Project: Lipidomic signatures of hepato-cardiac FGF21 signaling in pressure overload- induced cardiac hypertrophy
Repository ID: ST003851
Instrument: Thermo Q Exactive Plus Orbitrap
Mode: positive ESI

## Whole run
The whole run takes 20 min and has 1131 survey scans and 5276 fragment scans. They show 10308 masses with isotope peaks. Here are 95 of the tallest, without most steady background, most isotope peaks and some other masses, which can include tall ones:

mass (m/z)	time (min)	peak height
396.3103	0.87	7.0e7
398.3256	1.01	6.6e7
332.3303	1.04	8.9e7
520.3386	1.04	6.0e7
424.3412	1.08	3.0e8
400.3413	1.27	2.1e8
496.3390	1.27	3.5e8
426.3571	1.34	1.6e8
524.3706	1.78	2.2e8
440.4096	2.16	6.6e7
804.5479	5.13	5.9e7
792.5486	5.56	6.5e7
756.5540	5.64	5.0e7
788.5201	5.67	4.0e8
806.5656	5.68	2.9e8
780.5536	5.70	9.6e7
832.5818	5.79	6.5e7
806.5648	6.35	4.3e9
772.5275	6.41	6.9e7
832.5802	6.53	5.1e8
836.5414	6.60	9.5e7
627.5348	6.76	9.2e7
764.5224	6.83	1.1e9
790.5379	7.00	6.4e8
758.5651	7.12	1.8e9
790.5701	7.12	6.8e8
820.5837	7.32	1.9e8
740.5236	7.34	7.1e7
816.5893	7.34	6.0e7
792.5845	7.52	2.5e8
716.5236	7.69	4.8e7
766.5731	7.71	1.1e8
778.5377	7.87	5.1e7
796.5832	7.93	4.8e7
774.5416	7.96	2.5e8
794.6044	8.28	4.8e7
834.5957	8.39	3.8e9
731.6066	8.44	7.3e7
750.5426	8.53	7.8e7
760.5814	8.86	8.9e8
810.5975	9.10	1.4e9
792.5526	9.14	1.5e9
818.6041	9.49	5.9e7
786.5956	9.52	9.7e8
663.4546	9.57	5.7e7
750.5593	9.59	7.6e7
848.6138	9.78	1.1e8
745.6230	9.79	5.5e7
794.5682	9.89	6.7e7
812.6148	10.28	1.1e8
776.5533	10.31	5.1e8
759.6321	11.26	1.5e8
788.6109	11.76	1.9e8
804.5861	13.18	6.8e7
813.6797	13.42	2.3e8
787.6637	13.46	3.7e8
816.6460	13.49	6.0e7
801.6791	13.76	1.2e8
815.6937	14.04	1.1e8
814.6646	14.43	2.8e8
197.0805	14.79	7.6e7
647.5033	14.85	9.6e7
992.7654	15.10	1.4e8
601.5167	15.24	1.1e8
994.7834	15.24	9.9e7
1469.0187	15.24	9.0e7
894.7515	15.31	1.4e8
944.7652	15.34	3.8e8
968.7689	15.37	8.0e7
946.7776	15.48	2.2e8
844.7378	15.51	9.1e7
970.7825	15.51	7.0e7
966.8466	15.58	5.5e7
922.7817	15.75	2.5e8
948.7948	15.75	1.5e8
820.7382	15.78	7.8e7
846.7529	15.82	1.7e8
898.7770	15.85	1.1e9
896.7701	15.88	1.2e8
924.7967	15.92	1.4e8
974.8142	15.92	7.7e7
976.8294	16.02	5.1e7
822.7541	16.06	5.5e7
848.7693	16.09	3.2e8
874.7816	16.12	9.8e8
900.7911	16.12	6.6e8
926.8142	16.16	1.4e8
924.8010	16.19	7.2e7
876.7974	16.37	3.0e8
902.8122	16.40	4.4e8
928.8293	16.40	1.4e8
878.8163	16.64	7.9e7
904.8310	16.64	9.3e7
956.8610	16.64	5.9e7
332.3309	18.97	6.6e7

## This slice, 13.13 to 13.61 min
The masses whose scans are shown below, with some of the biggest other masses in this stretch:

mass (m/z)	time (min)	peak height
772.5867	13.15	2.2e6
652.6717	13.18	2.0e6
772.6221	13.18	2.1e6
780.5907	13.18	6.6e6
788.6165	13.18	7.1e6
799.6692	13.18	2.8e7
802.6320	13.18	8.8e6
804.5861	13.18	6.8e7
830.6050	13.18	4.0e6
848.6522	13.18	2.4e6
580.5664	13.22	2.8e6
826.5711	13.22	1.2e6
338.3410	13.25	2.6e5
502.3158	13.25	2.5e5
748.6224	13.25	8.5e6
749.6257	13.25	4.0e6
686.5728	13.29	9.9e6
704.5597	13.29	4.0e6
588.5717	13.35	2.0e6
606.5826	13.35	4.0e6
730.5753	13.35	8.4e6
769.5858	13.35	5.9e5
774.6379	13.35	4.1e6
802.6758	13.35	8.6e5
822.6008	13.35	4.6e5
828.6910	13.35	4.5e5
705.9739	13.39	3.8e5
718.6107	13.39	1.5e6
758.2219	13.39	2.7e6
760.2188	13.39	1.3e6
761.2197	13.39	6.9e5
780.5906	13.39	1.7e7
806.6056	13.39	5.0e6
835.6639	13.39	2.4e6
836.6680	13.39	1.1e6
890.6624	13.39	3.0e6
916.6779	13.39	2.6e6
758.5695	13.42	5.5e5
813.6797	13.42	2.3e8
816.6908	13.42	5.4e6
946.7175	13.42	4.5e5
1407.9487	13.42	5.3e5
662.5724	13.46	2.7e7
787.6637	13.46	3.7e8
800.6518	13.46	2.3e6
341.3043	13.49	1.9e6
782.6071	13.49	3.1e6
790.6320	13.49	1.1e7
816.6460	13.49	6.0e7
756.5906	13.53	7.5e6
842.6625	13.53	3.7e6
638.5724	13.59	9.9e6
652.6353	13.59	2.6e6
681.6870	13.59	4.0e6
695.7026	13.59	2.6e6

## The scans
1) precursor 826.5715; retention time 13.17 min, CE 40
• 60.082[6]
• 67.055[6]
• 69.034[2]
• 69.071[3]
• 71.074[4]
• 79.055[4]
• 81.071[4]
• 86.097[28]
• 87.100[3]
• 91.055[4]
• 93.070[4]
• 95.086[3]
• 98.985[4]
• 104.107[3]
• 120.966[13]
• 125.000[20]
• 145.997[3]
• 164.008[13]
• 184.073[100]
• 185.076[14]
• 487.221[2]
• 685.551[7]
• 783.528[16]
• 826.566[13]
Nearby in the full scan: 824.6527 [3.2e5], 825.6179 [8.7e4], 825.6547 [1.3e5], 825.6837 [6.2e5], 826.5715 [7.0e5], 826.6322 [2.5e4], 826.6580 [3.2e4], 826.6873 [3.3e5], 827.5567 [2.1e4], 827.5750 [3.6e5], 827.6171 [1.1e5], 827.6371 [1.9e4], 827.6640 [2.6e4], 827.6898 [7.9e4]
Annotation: Best ion formula, uncertain: C47H82NNaO7P+. Estimated probability 0.74.
Annotated peaks: m/z 826.566 precursor; m/z 783.528 C45H77NaO7P+ (loss of C2H5N); m/z 164.008 C2H8NNaO4P+; m/z 91.055 C7H7+; m/z 86.097 C5H12N+; m/z 81.071 C6H9+; m/z 79.055 C6H7+; m/z 67.055 C5H7+; m/z 60.082 C3H10N+

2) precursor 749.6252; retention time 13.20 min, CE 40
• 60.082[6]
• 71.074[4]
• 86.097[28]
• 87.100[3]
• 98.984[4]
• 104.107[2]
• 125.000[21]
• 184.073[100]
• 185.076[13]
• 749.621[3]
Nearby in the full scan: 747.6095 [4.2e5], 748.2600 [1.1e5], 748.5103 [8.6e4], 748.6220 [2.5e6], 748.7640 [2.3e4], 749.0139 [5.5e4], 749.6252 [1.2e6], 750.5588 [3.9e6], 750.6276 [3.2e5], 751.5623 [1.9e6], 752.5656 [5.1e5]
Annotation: Likely the lipid PC O-34:0 (C42H86NO7P, [M+H]+). The selected precursor is its M+1 isotope peak. Estimated probability 0.89.

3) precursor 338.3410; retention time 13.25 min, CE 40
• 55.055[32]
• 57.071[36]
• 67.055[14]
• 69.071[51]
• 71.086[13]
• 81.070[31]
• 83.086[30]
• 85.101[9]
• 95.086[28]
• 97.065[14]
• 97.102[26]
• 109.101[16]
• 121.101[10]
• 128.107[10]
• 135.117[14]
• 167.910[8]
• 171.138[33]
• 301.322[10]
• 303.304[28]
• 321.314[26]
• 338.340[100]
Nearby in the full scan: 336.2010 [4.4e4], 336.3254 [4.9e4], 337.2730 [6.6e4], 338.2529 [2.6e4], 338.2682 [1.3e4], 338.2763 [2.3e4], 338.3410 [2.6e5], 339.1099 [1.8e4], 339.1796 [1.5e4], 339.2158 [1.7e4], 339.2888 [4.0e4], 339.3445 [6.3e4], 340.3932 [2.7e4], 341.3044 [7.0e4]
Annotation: By mass alone: 135.117 C10H15+, 121.101 C9H13+, 109.101 C8H13+, 97.102 C7H13+, 95.086 C7H11+, 85.101 C6H13+, 83.086 C6H11+, 81.070 C6H9+, 71.086 C5H11+, 69.071 C5H9+, 67.055 C5H7+, 57.071 C4H9+, 55.055 C4H7+.

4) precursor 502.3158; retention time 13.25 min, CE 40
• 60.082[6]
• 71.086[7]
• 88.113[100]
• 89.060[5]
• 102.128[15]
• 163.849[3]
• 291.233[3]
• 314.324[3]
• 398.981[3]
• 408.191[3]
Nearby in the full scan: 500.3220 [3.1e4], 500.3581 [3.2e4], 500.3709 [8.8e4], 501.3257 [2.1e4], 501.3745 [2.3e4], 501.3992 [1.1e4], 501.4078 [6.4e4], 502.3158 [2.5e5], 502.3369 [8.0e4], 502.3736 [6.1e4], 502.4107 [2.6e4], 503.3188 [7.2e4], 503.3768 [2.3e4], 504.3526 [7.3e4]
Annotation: Best ion formula, uncertain: C29H44NO6+. The call may need more than this one scan. Estimated probability 0.65.
Annotated peaks: m/z 71.086 C5H11+

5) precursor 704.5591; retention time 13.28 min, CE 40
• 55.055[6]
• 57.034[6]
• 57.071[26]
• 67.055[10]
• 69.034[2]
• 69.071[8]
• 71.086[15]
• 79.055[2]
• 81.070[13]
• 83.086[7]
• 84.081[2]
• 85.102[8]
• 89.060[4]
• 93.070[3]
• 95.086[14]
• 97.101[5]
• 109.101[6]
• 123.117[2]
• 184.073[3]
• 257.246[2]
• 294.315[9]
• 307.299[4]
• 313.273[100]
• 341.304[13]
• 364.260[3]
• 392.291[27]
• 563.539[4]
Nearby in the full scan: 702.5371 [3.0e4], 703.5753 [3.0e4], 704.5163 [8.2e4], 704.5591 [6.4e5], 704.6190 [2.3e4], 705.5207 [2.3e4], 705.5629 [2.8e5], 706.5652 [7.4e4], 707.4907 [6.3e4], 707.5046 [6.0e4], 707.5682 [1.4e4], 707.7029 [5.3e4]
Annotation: Ion formula C39H79NO7P+; adduct and structure open.

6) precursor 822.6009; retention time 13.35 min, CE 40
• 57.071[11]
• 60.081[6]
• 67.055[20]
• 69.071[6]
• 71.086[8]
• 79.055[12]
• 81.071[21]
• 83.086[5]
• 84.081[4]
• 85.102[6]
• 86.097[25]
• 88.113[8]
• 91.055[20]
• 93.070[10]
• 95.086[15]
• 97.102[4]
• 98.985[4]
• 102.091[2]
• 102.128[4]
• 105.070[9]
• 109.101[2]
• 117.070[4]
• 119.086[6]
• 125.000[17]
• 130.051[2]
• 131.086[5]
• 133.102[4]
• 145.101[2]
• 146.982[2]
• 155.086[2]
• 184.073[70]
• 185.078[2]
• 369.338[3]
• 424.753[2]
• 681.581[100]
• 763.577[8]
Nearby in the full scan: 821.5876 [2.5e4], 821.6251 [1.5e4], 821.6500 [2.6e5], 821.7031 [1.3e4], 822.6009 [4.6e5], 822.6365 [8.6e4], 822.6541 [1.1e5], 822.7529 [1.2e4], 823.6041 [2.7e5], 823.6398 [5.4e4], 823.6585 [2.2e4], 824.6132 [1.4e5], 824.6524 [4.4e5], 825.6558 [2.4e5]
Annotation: Best ion formula, uncertain: C47H85NO8P+. Estimated probability 0.86.
Annotated peaks: m/z 184.073 C5H15NO4P+; m/z 131.086 C10H11+; m/z 125.000 C2H6O4P+; m/z 119.086 C9H11+; m/z 105.070 C8H9+; m/z 97.102 C7H13+; m/z 95.086 C7H11+; m/z 93.070 C7H9+; m/z 91.055 C7H7+; m/z 88.113 C5H14N+; m/z 86.097 C5H12N+; m/z 85.102 C6H13+; m/z 84.081 C5H10N+; m/z 83.086 C6H11+; m/z 81.071 C6H9+; m/z 79.055 C6H7+; m/z 71.086 C5H11+; m/z 69.071 C5H9+; m/z 67.055 C5H7+; m/z 60.081 C3H10N+; m/z 57.071 C4H9+

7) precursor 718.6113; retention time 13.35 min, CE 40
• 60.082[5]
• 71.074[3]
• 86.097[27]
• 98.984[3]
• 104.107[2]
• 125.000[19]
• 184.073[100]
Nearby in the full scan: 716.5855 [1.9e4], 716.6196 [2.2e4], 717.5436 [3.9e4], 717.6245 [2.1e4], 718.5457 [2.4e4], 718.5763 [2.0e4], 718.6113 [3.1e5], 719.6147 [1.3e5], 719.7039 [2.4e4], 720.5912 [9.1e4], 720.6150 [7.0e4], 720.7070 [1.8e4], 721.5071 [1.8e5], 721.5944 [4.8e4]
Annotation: Best ion formula, uncertain: C41H85NO6P+. Estimated probability 0.81.
Annotated peaks: m/z 184.073 C5H15NO4P+; m/z 125.000 C2H6O4P+; m/z 86.097 C5H12N+; m/z 60.082 C3H10N+

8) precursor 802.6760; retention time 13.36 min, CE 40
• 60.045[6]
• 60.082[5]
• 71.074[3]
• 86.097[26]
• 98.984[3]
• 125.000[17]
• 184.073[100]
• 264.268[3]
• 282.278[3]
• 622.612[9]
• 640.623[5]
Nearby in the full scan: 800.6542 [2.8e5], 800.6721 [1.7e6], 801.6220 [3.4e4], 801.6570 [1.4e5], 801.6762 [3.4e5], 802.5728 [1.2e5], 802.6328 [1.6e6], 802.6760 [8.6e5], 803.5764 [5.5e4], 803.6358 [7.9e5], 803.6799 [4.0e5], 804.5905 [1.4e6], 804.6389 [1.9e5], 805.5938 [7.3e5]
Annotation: Best ion formula, uncertain: C45H93N3O6P+. This ion alone may not settle the call. Estimated probability 0.68. The spectrum may be mixed.
Annotated peaks: m/z 622.612 C40H80NO3+; m/z 125.000 C2H6O4P+; m/z 86.097 C5H12N+; m/z 60.082 C3H10N+; m/z 60.045 C2H6NO+

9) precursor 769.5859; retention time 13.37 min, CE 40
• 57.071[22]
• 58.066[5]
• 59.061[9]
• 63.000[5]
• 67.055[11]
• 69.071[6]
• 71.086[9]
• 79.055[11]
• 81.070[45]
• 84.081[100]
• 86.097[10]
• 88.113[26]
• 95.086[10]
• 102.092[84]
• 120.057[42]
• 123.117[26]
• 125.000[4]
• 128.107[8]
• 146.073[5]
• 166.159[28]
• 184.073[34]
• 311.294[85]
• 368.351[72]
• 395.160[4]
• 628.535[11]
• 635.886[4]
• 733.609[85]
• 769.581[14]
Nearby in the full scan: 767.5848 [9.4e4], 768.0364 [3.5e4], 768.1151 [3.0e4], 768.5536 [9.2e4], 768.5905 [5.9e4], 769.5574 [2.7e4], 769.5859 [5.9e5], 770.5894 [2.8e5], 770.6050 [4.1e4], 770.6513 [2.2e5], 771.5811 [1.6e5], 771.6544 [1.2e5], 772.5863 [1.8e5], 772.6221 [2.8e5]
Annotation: By mass alone: 166.159 C11H20N+, 123.117 C9H15+, 95.086 C7H11+, 88.113 C5H14N+, 86.097 C5H12N+, 84.081 C5H10N+, 81.070 C6H9+, 79.055 C6H7+, 71.086 C5H11+, 69.071 C5H9+, 67.055 C5H7+, 59.061 C2H7N2+, 58.066 C3H8N+, 57.071 C4H9+.

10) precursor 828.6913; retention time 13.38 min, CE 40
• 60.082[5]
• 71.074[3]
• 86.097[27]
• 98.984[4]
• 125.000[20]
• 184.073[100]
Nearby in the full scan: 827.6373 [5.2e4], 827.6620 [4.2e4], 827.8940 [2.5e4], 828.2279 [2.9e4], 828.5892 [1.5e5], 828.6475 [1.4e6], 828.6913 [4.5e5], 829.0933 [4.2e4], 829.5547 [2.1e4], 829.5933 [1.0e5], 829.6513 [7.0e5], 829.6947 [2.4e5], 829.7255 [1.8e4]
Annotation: By mass alone: 86.097 C5H12N+, 60.082 C3H10N+. The spectrum may be mixed.

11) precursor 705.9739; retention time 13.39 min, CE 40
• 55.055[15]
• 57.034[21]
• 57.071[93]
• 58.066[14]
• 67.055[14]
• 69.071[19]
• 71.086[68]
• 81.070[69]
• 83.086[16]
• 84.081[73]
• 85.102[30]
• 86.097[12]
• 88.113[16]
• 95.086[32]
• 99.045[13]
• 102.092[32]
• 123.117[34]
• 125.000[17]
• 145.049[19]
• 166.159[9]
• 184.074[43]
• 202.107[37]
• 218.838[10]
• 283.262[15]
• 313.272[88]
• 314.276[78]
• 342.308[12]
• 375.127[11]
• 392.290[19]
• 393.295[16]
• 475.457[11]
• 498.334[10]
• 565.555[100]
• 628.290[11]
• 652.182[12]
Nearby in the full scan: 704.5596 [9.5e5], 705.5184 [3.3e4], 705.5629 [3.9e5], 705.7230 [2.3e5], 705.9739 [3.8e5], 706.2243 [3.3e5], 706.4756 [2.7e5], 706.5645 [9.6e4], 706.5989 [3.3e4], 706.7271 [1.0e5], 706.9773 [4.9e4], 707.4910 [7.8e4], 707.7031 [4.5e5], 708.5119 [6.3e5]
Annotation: By mass alone: 166.159 C11H20N+, 123.117 C9H15+, 99.045 C5H7O2+, 95.086 C7H11+, 88.113 C5H14N+, 86.097 C5H12N+, 85.102 C6H13+, 84.081 C5H10N+, 83.086 C6H11+, 81.070 C6H9+, 71.086 C5H11+, 69.071 C5H9+, 67.055 C5H7+, 58.066 C3H8N+, 57.071 C4H9+, 57.034 C3H5O+, 55.055 C4H7+. The spectrum may be mixed.

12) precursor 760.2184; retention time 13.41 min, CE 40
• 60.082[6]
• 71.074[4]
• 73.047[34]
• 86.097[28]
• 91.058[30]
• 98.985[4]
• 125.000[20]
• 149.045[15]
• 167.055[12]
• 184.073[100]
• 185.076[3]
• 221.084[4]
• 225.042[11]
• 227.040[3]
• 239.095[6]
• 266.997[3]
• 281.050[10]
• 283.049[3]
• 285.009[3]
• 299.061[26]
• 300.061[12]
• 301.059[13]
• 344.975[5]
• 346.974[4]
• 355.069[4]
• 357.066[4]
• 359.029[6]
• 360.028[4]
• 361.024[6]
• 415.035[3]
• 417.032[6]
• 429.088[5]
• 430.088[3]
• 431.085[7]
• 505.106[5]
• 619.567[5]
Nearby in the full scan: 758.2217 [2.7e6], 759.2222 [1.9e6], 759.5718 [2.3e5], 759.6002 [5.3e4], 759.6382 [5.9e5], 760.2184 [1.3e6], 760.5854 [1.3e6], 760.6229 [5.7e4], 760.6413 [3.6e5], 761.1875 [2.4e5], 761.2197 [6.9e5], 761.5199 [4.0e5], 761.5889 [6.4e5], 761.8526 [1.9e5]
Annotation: By mass alone: 86.097 C5H12N+, 60.082 C3H10N+. The spectrum may be mixed.

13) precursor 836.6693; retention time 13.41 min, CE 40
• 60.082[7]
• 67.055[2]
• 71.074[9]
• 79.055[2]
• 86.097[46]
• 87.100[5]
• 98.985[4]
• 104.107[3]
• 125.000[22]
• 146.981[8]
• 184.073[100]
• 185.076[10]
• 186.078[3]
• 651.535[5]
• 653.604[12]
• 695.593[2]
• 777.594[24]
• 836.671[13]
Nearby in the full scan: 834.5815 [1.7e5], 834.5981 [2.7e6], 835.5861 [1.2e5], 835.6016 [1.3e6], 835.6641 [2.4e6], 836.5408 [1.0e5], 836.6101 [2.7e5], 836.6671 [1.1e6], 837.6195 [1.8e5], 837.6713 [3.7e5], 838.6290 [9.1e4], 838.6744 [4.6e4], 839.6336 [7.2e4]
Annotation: Best ion formula, uncertain: C47H93N2NaO6P+. The selected precursor is its M+1 isotope peak. Estimated probability 0.90.

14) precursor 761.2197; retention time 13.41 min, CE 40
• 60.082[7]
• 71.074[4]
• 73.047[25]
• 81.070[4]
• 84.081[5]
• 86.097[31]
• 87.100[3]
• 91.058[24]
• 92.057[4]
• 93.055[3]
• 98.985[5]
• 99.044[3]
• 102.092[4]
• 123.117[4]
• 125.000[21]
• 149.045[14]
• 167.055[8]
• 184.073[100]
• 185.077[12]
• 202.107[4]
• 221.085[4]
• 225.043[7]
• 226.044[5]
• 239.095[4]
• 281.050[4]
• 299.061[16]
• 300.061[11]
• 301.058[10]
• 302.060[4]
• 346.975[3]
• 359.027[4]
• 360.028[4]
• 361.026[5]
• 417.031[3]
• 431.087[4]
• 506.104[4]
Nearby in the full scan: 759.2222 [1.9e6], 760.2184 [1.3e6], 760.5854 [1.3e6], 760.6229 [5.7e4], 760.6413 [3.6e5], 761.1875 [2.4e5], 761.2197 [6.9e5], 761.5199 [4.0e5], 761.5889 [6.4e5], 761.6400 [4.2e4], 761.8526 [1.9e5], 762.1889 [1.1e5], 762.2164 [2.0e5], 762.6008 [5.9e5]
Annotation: By mass alone: 86.097 C5H12N+, 60.082 C3H10N+. The spectrum may be mixed.

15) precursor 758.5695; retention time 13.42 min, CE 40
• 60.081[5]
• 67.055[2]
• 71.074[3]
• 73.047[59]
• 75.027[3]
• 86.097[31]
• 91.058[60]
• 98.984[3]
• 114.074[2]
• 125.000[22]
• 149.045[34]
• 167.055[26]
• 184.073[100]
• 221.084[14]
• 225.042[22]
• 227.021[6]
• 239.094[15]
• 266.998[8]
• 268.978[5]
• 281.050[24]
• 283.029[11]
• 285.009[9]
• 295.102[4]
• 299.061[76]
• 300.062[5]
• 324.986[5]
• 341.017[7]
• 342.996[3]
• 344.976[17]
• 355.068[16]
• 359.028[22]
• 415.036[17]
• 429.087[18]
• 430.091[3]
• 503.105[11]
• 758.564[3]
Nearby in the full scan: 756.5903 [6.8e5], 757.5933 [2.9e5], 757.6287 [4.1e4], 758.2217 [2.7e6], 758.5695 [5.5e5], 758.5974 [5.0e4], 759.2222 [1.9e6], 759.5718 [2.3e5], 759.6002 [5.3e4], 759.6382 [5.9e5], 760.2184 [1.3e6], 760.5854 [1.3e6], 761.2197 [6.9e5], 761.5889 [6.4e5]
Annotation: By mass alone: 86.097 C5H12N+, 60.081 C3H10N+. The spectrum may be mixed.

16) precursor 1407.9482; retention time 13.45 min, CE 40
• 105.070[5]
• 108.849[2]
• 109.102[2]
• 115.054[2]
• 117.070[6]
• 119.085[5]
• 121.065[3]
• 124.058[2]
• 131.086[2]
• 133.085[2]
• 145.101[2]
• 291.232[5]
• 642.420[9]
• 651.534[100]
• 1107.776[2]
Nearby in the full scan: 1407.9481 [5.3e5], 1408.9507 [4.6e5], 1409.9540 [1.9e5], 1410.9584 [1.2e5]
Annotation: By mass alone: 117.070 C9H9+, 105.070 C8H9+.

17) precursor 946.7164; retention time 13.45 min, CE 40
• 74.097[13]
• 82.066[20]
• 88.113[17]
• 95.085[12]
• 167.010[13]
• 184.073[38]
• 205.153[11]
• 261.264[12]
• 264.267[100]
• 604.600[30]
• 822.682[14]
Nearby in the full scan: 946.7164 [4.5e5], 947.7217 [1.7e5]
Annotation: By mass alone: 95.085 C7H11+, 88.113 C5H14N+, 82.066 C5H8N+, 74.097 C4H12N+.

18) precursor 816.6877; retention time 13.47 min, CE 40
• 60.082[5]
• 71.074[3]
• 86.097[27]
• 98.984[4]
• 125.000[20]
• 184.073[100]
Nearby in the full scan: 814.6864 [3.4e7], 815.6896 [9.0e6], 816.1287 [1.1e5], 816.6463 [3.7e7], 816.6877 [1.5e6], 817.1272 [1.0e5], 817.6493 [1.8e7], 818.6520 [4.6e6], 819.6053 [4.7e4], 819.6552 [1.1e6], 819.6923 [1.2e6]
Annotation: By mass alone: 86.097 C5H12N+, 60.082 C3H10N+. The spectrum may be mixed.

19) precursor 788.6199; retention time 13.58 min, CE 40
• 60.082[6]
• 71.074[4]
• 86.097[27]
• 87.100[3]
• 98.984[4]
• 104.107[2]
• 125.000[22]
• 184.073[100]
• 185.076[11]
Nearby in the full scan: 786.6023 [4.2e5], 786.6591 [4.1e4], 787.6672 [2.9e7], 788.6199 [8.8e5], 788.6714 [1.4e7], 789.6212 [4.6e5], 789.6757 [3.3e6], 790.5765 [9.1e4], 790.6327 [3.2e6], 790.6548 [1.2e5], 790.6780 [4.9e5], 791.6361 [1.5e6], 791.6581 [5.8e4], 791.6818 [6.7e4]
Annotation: [M+H]+ of PC 36:1, C44H86NO8P. Estimated probability 0.97.
Annotated peaks: m/z 184.073 C5H15NO4P+; m/z 125.000 C2H6O4P+; m/z 98.984 H4O4P+; m/z 86.097 C5H12N+; m/z 60.082 C3H10N+

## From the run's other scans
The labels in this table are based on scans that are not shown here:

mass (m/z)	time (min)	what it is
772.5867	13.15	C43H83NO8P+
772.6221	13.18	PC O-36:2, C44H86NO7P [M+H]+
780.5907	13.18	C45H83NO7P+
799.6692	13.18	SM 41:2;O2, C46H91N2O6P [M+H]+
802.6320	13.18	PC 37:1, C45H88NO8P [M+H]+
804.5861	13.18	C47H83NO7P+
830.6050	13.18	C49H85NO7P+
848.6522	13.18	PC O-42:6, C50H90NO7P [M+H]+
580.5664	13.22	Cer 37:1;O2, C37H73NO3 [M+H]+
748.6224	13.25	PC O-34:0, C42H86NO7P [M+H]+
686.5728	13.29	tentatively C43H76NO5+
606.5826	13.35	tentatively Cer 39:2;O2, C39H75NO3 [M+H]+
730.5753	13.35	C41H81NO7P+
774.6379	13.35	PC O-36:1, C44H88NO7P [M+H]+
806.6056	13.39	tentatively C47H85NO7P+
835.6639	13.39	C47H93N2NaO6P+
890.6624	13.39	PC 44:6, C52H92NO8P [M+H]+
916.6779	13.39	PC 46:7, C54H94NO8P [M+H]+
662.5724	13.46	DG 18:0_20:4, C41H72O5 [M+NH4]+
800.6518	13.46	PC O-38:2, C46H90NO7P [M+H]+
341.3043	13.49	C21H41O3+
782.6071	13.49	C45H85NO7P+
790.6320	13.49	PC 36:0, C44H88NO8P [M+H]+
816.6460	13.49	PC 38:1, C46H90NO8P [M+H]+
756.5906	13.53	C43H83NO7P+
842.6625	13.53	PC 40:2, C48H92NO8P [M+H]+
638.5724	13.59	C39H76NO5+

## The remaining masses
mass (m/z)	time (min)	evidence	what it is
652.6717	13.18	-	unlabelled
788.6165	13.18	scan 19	PC 36:1, C44H86NO8P [M+H]+
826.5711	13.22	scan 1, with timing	tentatively C47H82NNaO7P+, though it may just be [M+K]+ of the molecule that gives 788.6165 (PC 36:1)
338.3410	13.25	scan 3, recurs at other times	unlabelled (perhaps background, or a peak's tail)
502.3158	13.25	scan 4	tentatively C29H44NO6+
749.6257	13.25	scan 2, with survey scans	probably an isotope peak of 748.6224
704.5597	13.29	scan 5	probably C39H79NO7P+
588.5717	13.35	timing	probably [M+H-H2O]+ of the molecule that gives 606.5826 (tentatively Cer 39:2;O2)
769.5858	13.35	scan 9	unlabelled
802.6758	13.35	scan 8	tentatively C45H93N3O6P+ (the spectrum may be mixed)
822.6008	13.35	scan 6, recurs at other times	tentatively C47H85NO8P+ (perhaps background, or a peak's tail)
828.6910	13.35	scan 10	unlabelled
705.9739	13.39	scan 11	unlabelled
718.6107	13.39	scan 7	tentatively C41H85NO6P+
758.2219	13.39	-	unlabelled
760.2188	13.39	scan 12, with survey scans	probably an isotope peak of 758.2219
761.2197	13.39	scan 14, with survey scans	probably an isotope peak of 758.2219
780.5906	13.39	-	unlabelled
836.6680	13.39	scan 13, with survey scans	probably an isotope peak of 835.6639
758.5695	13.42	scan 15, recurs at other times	unlabelled (perhaps background, or a peak's tail)
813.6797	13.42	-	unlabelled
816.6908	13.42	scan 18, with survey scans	probably an isotope peak of 813.6797
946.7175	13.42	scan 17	unlabelled
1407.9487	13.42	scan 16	unlabelled
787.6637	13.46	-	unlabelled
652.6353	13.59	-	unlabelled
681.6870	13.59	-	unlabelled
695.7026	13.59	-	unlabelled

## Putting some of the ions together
- At 13.35 min, 2 masses probably come from one molecule, tentatively Cer 39:2;O2 (C39H75NO3): 606.5826 [M+H]+ and 588.5717 [M+H-H2O]+.